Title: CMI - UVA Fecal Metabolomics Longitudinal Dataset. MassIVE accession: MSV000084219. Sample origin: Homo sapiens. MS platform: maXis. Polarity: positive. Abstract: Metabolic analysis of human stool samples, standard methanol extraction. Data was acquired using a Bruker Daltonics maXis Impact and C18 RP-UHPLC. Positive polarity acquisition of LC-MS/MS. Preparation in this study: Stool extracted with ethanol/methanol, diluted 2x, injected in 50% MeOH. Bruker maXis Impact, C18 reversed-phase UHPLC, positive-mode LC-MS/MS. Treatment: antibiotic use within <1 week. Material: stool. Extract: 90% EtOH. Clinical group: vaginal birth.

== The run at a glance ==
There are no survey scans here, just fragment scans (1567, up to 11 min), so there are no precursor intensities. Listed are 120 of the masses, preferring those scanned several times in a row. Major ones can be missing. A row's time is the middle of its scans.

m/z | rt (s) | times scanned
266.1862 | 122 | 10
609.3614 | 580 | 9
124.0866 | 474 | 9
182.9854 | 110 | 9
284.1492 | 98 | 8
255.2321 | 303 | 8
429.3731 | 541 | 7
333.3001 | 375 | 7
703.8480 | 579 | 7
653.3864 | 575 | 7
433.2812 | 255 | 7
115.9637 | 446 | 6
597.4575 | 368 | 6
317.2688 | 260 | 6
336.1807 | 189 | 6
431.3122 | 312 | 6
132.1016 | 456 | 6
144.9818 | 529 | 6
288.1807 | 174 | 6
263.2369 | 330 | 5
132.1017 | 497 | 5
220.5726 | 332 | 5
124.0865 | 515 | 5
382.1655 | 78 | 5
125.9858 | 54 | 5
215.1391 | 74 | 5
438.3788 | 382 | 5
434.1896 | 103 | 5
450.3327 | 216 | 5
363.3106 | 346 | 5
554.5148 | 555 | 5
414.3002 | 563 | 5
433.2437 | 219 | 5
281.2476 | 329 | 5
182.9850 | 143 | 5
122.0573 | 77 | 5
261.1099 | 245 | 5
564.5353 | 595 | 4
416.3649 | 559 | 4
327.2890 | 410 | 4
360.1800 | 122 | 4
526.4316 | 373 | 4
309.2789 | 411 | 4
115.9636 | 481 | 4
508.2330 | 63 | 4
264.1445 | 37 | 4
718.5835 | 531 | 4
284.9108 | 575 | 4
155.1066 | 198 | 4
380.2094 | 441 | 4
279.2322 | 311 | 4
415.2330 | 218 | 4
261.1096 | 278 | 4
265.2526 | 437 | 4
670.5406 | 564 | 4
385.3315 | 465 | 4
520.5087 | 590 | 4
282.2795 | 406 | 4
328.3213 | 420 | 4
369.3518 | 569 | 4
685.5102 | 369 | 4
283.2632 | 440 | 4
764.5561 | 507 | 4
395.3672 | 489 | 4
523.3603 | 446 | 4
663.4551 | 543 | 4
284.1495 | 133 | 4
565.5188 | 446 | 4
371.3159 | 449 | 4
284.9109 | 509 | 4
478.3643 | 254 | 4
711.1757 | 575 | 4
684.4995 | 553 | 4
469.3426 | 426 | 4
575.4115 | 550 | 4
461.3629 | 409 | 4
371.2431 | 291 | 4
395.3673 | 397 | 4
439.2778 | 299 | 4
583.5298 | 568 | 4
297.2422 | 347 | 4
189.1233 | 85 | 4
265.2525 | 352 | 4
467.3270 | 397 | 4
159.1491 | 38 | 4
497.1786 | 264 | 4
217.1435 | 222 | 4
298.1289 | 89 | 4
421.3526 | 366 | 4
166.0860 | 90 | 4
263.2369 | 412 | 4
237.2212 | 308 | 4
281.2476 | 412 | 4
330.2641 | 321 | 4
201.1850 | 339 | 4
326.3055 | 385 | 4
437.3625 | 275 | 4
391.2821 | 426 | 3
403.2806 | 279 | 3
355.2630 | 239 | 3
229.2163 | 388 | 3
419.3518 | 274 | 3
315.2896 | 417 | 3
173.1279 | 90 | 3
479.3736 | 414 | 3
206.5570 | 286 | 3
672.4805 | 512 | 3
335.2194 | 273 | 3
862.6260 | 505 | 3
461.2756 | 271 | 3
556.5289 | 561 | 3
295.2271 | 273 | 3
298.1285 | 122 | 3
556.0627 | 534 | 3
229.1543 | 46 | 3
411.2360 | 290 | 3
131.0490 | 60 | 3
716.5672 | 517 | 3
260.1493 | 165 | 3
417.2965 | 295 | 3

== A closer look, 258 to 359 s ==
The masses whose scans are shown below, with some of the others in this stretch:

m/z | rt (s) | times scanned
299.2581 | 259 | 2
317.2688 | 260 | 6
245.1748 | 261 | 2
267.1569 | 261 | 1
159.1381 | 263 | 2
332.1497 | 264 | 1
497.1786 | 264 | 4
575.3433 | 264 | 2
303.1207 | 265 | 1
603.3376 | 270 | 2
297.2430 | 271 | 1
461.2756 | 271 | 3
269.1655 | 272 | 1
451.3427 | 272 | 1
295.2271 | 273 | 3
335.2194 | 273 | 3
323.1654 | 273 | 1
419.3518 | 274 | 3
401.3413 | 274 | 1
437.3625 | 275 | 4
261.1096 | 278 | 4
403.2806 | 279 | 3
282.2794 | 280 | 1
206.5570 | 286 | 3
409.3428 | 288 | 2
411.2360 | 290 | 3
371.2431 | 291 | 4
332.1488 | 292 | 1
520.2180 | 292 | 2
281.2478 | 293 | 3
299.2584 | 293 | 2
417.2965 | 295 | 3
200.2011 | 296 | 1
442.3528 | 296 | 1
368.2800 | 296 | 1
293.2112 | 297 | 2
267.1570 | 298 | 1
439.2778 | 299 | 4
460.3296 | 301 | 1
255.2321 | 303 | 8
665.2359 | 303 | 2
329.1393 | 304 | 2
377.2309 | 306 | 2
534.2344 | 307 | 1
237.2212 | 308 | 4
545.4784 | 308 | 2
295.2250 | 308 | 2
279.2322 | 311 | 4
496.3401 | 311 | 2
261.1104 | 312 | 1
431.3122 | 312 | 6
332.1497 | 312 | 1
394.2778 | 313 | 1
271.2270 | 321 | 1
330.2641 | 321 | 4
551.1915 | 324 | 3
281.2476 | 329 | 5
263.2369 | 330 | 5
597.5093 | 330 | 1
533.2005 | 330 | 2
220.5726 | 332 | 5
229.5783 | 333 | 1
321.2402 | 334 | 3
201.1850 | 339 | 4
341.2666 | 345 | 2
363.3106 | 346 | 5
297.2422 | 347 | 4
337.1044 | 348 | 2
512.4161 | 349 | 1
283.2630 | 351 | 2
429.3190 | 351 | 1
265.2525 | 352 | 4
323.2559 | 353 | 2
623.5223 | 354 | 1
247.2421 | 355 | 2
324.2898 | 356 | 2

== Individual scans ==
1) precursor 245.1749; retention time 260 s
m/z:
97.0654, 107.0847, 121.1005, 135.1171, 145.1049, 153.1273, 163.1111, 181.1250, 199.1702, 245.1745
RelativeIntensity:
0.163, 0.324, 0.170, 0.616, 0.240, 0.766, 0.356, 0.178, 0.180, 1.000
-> Ion formula C13H25O4+; adduct and structure open.
Peaks:
97.0654: C6H9O+
107.0847: C8H11+
121.1005: C9H13+
135.1171: C10H15+
153.1273: C10H17O+ (loss of C3H8O3)
163.1111: C11H15O+
245.1745: precursor

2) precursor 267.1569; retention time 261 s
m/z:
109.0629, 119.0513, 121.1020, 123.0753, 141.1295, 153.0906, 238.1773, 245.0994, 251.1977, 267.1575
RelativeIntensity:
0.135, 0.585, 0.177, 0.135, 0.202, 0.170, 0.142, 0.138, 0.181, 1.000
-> Ion formula C13H24NaO4+; adduct and structure open. This ion alone may not settle the call. Some main peaks are unassigned, so the spectrum may be mixed.

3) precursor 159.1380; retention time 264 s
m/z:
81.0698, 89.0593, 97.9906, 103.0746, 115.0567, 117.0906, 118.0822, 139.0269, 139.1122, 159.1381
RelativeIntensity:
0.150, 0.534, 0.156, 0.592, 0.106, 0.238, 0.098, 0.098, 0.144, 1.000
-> Ion C9H19O2+, likely [M+H]+ of C9H18O2; structure open.
Chance of each structure for C9H18O2 [M+H]+:
Methyl n-octanoate, CCCCCCCC(=O)OC, p=0.26
Perlargonic acid, CCCCCCCCC(=O)O, p=0.19
methyl 5-methylheptanoate, CCC(C)CCCC(=O)OC, p=0.05
not listed, p=0.50
Peaks:
81.0698: C6H9+
103.0746: C5H11O2+ (loss of C4H8)
117.0906: C6H13O2+ (loss of C3H6)
159.1381: precursor

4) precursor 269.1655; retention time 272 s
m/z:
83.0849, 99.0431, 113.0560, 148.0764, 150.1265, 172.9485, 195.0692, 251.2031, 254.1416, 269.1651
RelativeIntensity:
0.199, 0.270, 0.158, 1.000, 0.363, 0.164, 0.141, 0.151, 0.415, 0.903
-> Fragments with one fitting formula: 83.0849 C6H11+. No confident formula. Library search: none.

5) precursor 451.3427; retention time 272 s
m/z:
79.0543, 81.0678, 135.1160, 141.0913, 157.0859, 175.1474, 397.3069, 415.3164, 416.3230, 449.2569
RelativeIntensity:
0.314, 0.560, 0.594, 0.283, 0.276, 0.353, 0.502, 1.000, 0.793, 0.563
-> Best ion formula, uncertain: C27H47O5+. This scan alone may not settle the call. Some main peaks are unassigned, so the spectrum may be mixed.

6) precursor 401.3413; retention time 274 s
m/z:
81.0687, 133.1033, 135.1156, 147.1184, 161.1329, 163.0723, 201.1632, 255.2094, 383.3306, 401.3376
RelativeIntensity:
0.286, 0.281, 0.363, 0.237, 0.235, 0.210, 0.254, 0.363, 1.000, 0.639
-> Mass differences fit H2O to 383.3306. No confident formula. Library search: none.

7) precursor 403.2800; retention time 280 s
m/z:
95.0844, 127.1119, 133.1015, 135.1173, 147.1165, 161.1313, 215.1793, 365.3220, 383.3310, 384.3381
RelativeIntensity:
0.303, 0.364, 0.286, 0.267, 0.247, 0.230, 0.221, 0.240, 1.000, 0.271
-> Fragments with one fitting formula: 147.1165 C11H15+, 127.1119 C8H15O+. No confident formula. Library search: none.

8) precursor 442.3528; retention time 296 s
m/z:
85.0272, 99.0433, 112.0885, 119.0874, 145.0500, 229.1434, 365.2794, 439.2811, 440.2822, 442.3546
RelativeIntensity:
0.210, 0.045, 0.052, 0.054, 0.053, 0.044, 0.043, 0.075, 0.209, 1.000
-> acylcarnitine; CAR 18:1;O; C25H47NO5; [M+H]+.
Peaks:
99.0433: C5H7O2+
145.0500: C6H9O4+
229.1434: C12H21O4+
442.3546: precursor

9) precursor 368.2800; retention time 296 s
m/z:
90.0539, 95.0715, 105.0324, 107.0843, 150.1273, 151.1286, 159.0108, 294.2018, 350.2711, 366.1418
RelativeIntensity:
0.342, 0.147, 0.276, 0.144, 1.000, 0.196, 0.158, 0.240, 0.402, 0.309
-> Best ion formula, uncertain: C21H38NO4+.

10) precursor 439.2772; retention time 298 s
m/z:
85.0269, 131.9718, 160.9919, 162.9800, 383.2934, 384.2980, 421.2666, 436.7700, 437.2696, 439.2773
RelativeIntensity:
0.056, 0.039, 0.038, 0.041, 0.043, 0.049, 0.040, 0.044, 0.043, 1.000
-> Ion formula C21H40N2NaO6+; adduct and structure open. This ion alone may not settle the call.

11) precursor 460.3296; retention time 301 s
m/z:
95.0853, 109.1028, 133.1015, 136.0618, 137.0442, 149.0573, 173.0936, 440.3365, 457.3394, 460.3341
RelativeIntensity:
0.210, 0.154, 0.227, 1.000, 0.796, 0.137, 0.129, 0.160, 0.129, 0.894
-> Fragments with one fitting formula: 136.0618 C5H6N5+, 95.0853 C7H11+. Commonly read as 136.0618 (protonated adenine), though other structures fit. No confident formula. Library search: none.

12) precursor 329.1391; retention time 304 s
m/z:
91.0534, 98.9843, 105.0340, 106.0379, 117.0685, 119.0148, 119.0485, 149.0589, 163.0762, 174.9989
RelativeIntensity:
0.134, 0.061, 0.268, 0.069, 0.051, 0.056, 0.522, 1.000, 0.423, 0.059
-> Ion C19H21O5+, likely [M+H]+ of C19H20O5; structure open.
Peaks:
91.0534: C7H7+
105.0340: C7H5O+
119.0485: C8H7O+
149.0589: C9H9O2+

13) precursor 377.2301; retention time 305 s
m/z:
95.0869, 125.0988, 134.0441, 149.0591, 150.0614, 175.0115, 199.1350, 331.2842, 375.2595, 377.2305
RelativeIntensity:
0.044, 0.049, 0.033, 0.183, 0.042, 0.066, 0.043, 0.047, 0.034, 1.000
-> No confident formula. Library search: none.

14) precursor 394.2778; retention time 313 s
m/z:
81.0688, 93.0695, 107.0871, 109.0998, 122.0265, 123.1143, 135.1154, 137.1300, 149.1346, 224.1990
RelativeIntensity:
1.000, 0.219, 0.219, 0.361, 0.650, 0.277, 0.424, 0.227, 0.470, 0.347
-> Best ion formula, uncertain: C23H40NO2S+.

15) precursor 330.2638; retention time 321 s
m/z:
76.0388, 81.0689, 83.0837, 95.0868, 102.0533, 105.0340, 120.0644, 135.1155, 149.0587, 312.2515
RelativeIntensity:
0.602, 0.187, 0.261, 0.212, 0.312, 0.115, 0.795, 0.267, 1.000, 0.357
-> Ion C18H36NO4+, likely [M+H]+ of C18H35NO4; structure open. Likely class: Carboxylic acids and derivatives.
Peaks:
76.0388: C2H6NO2+
81.0689: C6H9+
105.0340: C7H5O+
120.0644: C4H10NO3+
149.0587: C9H9O2+

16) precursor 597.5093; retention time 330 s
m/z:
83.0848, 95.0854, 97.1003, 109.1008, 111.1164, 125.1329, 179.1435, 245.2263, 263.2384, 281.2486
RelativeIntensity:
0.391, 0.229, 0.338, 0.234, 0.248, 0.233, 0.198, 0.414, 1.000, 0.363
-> Ion formula C36H69O6+; adduct and structure open. Likely class: Fatty Acyls.
Peaks:
83.0848: C6H11+
95.0854: C7H11+
97.1003: C7H13+
109.1008: C8H13+
111.1164: C8H15+
125.1329: C9H17+
179.1435: C12H19O+
245.2263: C18H29+

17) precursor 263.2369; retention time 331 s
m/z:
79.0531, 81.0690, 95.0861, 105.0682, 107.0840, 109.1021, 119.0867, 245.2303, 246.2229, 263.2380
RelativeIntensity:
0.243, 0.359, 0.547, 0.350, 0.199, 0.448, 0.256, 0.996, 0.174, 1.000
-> Ion formula C18H31O+; adduct and structure open.

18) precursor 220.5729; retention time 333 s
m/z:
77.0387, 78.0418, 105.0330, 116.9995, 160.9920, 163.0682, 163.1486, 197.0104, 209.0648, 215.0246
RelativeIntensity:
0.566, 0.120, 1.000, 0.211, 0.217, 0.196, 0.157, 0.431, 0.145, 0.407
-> No confident formula. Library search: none.

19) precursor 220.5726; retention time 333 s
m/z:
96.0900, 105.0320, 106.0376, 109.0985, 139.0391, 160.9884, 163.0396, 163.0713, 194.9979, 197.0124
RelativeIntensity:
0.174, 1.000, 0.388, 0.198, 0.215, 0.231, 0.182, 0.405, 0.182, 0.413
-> No confident formula. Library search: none.

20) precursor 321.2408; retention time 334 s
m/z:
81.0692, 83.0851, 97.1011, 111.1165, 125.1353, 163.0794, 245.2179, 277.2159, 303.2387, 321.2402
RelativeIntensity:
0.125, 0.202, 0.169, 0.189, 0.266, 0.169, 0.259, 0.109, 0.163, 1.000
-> Fragments with one fitting formula: 111.1165 C8H15+, 97.1011 C7H13+, 83.0851 C6H11+. No confident formula. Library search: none.

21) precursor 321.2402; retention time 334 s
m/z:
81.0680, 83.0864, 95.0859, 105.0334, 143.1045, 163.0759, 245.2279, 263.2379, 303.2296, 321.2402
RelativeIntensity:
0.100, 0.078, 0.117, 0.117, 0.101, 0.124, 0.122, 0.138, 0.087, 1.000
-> Best ion formula, uncertain: C18H34NaO3+.

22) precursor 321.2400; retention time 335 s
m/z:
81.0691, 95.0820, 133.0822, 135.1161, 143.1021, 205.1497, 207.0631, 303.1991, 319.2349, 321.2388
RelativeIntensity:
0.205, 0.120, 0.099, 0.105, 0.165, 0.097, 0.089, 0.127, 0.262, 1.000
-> Best ion formula, uncertain: C18H34NaO3+. This ion alone may not settle the call.

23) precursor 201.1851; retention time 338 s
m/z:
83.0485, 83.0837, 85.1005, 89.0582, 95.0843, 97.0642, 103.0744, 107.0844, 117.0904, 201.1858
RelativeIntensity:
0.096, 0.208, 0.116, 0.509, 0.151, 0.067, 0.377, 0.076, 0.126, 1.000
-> Ion formula C12H25O2+; adduct and structure open. This scan alone may not settle the call.

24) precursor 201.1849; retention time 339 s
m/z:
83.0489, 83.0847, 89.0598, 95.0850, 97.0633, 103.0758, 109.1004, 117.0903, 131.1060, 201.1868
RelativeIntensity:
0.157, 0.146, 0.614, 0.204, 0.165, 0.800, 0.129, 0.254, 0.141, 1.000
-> Fragments with one fitting formula: 131.1060 C7H15O2+, 117.0903 C6H13O2+, 89.0598 C4H9O2+. Commonly read as 89.0598 (polyethylene glycol unit), though other structures fit. No confident formula. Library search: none.

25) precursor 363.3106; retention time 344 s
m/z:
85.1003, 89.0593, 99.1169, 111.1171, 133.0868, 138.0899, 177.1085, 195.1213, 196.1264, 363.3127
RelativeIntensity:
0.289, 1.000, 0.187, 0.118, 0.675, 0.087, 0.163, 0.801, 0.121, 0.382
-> Ion formula C20H43O5+; adduct and structure open. This scan alone may not settle the call.

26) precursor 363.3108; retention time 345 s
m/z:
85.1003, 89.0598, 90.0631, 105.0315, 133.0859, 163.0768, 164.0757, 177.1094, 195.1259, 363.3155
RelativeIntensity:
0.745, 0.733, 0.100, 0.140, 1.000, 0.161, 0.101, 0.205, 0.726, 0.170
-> [M+H]+ of C20H42O5; probably 3,6,9,12-Tetraoxatetracosan-1-ol, CCCCCCCCCCCCOCCOCCOCCOCCO or a near isomer. Likely class: Organooxygen compounds.
Chance of each structure for C20H42O5 [M+H]+:
3,6,9,12-Tetraoxatetracosan-1-ol, CCCCCCCCCCCCOCCOCCOCCOCCO, p=0.34
2-[2-[2-[2-(5-methylundecoxy)ethoxy]ethoxy]ethoxy]ethanol, CCCCCCC(C)CCCCOCCOCCOCCOCCO, p=0.03
not listed, p=0.63
Peaks:
85.1003: C6H13+

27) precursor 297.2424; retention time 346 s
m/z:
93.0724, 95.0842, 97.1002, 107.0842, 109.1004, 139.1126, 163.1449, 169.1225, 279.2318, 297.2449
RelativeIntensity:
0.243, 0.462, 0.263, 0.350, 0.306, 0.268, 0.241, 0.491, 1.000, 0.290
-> Ion formula C18H33O3+; adduct and structure open.

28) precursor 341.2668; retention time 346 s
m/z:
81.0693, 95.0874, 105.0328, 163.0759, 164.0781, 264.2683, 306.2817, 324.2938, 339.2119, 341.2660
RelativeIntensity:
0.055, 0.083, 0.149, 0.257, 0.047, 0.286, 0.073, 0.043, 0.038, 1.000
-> Fragments with one fitting formula: 81.0693 C6H9+. No confident formula. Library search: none.

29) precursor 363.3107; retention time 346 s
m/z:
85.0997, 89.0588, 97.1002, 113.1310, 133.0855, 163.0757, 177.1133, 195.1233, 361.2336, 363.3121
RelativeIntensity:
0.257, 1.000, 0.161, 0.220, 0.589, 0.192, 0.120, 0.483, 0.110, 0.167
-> Tentatively 3,6,9,12-Tetraoxatetracosan-1-ol, CCCCCCCCCCCCOCCOCCOCCOCCO or a related isomer (C20H42O5, [M+H]+). Likely class: Organooxygen compounds.
Chance of each structure for C20H42O5 [M+H]+:
3,6,9,12-Tetraoxatetracosan-1-ol, CCCCCCCCCCCCOCCOCCOCCOCCO, p=0.23
not listed, p=0.77
Peaks:
97.1002: C7H13+
195.1233: C8H19O5+
363.3121: precursor

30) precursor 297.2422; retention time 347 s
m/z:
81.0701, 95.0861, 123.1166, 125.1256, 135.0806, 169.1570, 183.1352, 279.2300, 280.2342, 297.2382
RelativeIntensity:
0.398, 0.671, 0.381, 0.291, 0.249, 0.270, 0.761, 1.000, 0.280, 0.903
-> Mass differences fit H2O to 279.2300. Fragments with one fitting formula: 123.1166 C9H15+, 81.0701 C6H9+. No confident formula. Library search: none.

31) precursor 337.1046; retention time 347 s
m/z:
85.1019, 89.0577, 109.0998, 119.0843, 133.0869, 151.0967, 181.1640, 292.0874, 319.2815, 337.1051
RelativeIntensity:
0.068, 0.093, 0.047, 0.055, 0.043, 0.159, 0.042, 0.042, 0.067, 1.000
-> Best ion formula, uncertain: C18H18NaO5+.

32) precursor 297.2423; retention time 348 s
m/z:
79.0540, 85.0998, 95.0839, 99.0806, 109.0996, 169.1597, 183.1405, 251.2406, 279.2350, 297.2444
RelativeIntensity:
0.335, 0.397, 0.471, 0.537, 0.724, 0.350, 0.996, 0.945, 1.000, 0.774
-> Fragments with one fitting formula: 99.0806 C6H11O+, 79.0540 C6H7+. No confident formula. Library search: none.

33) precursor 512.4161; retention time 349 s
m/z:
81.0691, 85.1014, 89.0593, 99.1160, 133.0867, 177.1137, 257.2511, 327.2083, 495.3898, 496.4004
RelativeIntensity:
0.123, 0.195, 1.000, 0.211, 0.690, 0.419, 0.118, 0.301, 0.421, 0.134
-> Ion formula C26H58NO8+; adduct and structure open. Likely class: Organooxygen compounds.
Peaks:
81.0691: C6H9+
85.1014: C6H13+
89.0593: C4H9O2+
99.1160: C7H15+
133.0867: C6H13O3+
177.1137: C11H15NO+•
495.3898: C26H55O8+ (loss of NH3)

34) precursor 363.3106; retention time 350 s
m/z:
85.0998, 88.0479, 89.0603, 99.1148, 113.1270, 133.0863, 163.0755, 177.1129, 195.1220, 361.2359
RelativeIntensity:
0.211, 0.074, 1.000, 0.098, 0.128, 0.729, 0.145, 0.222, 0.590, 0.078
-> [M+H]+ of C20H42O5; probably 3,6,9,12-Tetraoxatetracosan-1-ol, CCCCCCCCCCCCOCCOCCOCCOCCO or a near isomer. Likely class: Organooxygen compounds.
Chance of each structure for C20H42O5 [M+H]+:
3,6,9,12-Tetraoxatetracosan-1-ol, CCCCCCCCCCCCOCCOCCOCCOCCO, p=0.45
not listed, p=0.55
Peaks:
195.1220: C8H19O5+

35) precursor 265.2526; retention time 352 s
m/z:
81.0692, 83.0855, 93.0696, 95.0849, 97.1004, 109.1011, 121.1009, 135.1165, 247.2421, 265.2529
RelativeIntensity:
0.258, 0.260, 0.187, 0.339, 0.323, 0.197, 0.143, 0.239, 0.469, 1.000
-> Ion formula C18H33O+; adduct and structure open. Likely class: Fatty Acyls.
Peaks:
81.0692: C6H9+
83.0855: C6H11+
93.0696: C7H9+
95.0849: C7H11+
97.1004: C7H13+
109.1011: C8H13+
121.1009: C9H13+
135.1165: C10H15+
247.2421: C18H31+ (loss of H2O)
265.2529: precursor

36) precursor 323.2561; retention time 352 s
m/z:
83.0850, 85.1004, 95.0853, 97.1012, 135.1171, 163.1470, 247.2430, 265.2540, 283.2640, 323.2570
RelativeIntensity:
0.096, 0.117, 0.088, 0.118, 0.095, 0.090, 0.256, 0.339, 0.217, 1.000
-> Best ion formula, uncertain: C18H36NaO3+.
Peaks:
83.0850: C6H11+
85.1004: C6H13+
95.0853: C7H11+
97.1012: C7H13+
135.1171: C10H15+
163.1470: C12H19+
323.2570: precursor

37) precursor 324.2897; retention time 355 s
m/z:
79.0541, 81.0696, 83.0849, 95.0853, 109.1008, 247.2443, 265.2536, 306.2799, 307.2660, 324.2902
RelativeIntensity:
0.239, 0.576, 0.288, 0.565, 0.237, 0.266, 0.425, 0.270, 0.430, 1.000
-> Ion formula C20H38NO2+; adduct and structure open.
Peaks:
79.0541: C6H7+
81.0696: C6H9+
83.0849: C6H11+
95.0853: C7H11+
109.1008: C8H13+
324.2902: precursor

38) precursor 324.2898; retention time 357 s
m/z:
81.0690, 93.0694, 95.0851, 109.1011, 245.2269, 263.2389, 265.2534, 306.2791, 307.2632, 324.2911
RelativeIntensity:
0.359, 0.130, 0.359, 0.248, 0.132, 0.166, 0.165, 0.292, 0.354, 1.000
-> Ion C20H38NO2+, likely [M+H]+ of C20H37NO2; structure open.
Peaks:
81.0690: C6H9+
93.0694: C7H9+
95.0851: C7H11+
109.1011: C8H13+
245.2269: C18H29+
306.2791: C20H36NO+ (loss of H2O)
307.2632: C20H35O2+ (loss of NH3)
324.2911: precursor

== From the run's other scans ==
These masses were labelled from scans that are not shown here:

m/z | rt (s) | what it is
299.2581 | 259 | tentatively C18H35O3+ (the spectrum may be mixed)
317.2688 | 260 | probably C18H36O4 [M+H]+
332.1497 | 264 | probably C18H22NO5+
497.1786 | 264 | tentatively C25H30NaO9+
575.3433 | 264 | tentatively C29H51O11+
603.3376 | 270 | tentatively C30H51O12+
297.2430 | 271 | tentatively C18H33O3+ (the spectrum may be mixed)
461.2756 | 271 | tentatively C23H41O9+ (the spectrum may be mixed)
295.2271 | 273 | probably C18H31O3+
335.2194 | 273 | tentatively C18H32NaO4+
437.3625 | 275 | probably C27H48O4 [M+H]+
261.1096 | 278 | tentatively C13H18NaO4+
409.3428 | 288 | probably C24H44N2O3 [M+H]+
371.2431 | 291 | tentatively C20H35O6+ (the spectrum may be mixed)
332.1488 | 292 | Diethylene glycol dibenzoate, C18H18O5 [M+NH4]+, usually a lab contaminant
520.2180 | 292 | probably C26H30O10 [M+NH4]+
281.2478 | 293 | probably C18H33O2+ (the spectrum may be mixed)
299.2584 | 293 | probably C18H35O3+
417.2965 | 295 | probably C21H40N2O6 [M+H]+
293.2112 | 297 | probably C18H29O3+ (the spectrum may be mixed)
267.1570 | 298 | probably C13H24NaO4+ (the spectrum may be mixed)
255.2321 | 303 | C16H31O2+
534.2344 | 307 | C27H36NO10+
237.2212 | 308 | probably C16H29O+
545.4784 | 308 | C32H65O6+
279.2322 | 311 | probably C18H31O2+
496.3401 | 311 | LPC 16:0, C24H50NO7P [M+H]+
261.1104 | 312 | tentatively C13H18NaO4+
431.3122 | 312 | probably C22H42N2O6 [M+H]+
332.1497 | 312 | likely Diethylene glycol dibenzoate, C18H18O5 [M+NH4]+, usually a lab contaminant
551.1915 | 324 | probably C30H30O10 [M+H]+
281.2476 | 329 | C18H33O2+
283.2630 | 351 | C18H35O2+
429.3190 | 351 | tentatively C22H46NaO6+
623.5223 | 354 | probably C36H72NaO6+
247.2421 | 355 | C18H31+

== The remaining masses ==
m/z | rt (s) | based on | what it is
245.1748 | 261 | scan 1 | C13H25O4+
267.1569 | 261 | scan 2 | probably C13H24NaO4+ (the spectrum may be mixed)
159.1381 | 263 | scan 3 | probably C9H18O2 [M+H]+
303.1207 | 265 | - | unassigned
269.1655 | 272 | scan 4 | unassigned
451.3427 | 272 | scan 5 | tentatively C27H47O5+ (the spectrum may be mixed)
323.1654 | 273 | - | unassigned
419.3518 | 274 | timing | probably [M+H-H2O]+ of the molecule that gives 437.3625 (C27H48O4)
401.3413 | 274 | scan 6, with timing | probably [M+H-2H2O]+ of the molecule that gives 437.3625 (C27H48O4)
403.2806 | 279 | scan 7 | unassigned
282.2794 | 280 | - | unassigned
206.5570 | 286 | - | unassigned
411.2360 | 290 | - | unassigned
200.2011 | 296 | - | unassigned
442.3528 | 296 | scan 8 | CAR 18:1;O, C25H47NO5 [M+H]+
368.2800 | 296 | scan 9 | tentatively C21H38NO4+
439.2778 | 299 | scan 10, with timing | probably [M+Na]+ of the molecule that gives 417.2965 (C21H40N2O6)
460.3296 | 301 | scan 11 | unassigned
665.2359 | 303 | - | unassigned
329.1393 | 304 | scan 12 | probably C19H20O5 [M+H]+
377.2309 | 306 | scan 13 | unassigned
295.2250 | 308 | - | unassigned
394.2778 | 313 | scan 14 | tentatively C23H40NO2S+
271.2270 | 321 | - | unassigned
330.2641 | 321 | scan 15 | probably C18H35NO4 [M+H]+
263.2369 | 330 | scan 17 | probably C18H31O+
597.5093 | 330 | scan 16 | C36H69O6+
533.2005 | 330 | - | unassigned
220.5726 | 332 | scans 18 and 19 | unassigned
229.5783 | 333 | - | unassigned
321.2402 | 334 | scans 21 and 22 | tentatively C18H34NaO3+
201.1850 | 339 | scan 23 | probably C12H25O2+
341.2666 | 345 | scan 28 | unassigned
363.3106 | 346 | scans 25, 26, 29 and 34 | likely 3,6,9,12-Tetraoxatetracosan-1-ol or an isomer, C20H42O5 [M+H]+, usually a lab contaminant
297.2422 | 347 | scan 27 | probably C18H33O3+
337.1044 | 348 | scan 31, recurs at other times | tentatively C18H18NaO5+ (perhaps background, or a peak's tail)
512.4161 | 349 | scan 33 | C26H58NO8+
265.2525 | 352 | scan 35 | C18H33O+
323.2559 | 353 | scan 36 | tentatively C18H36NaO3+
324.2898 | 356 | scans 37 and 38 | probably C20H37NO2 [M+H]+

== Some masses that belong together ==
- At 275 s, 3 masses probably come from one molecule, C27H48O4: 437.3625 [M+H]+, 419.3518 [M+H-H2O]+ and 401.3413 [M+H-2H2O]+.
- At 295 s, 2 masses probably come from one molecule, C21H40N2O6: 417.2965 [M+H]+ and 439.2778 [M+Na]+.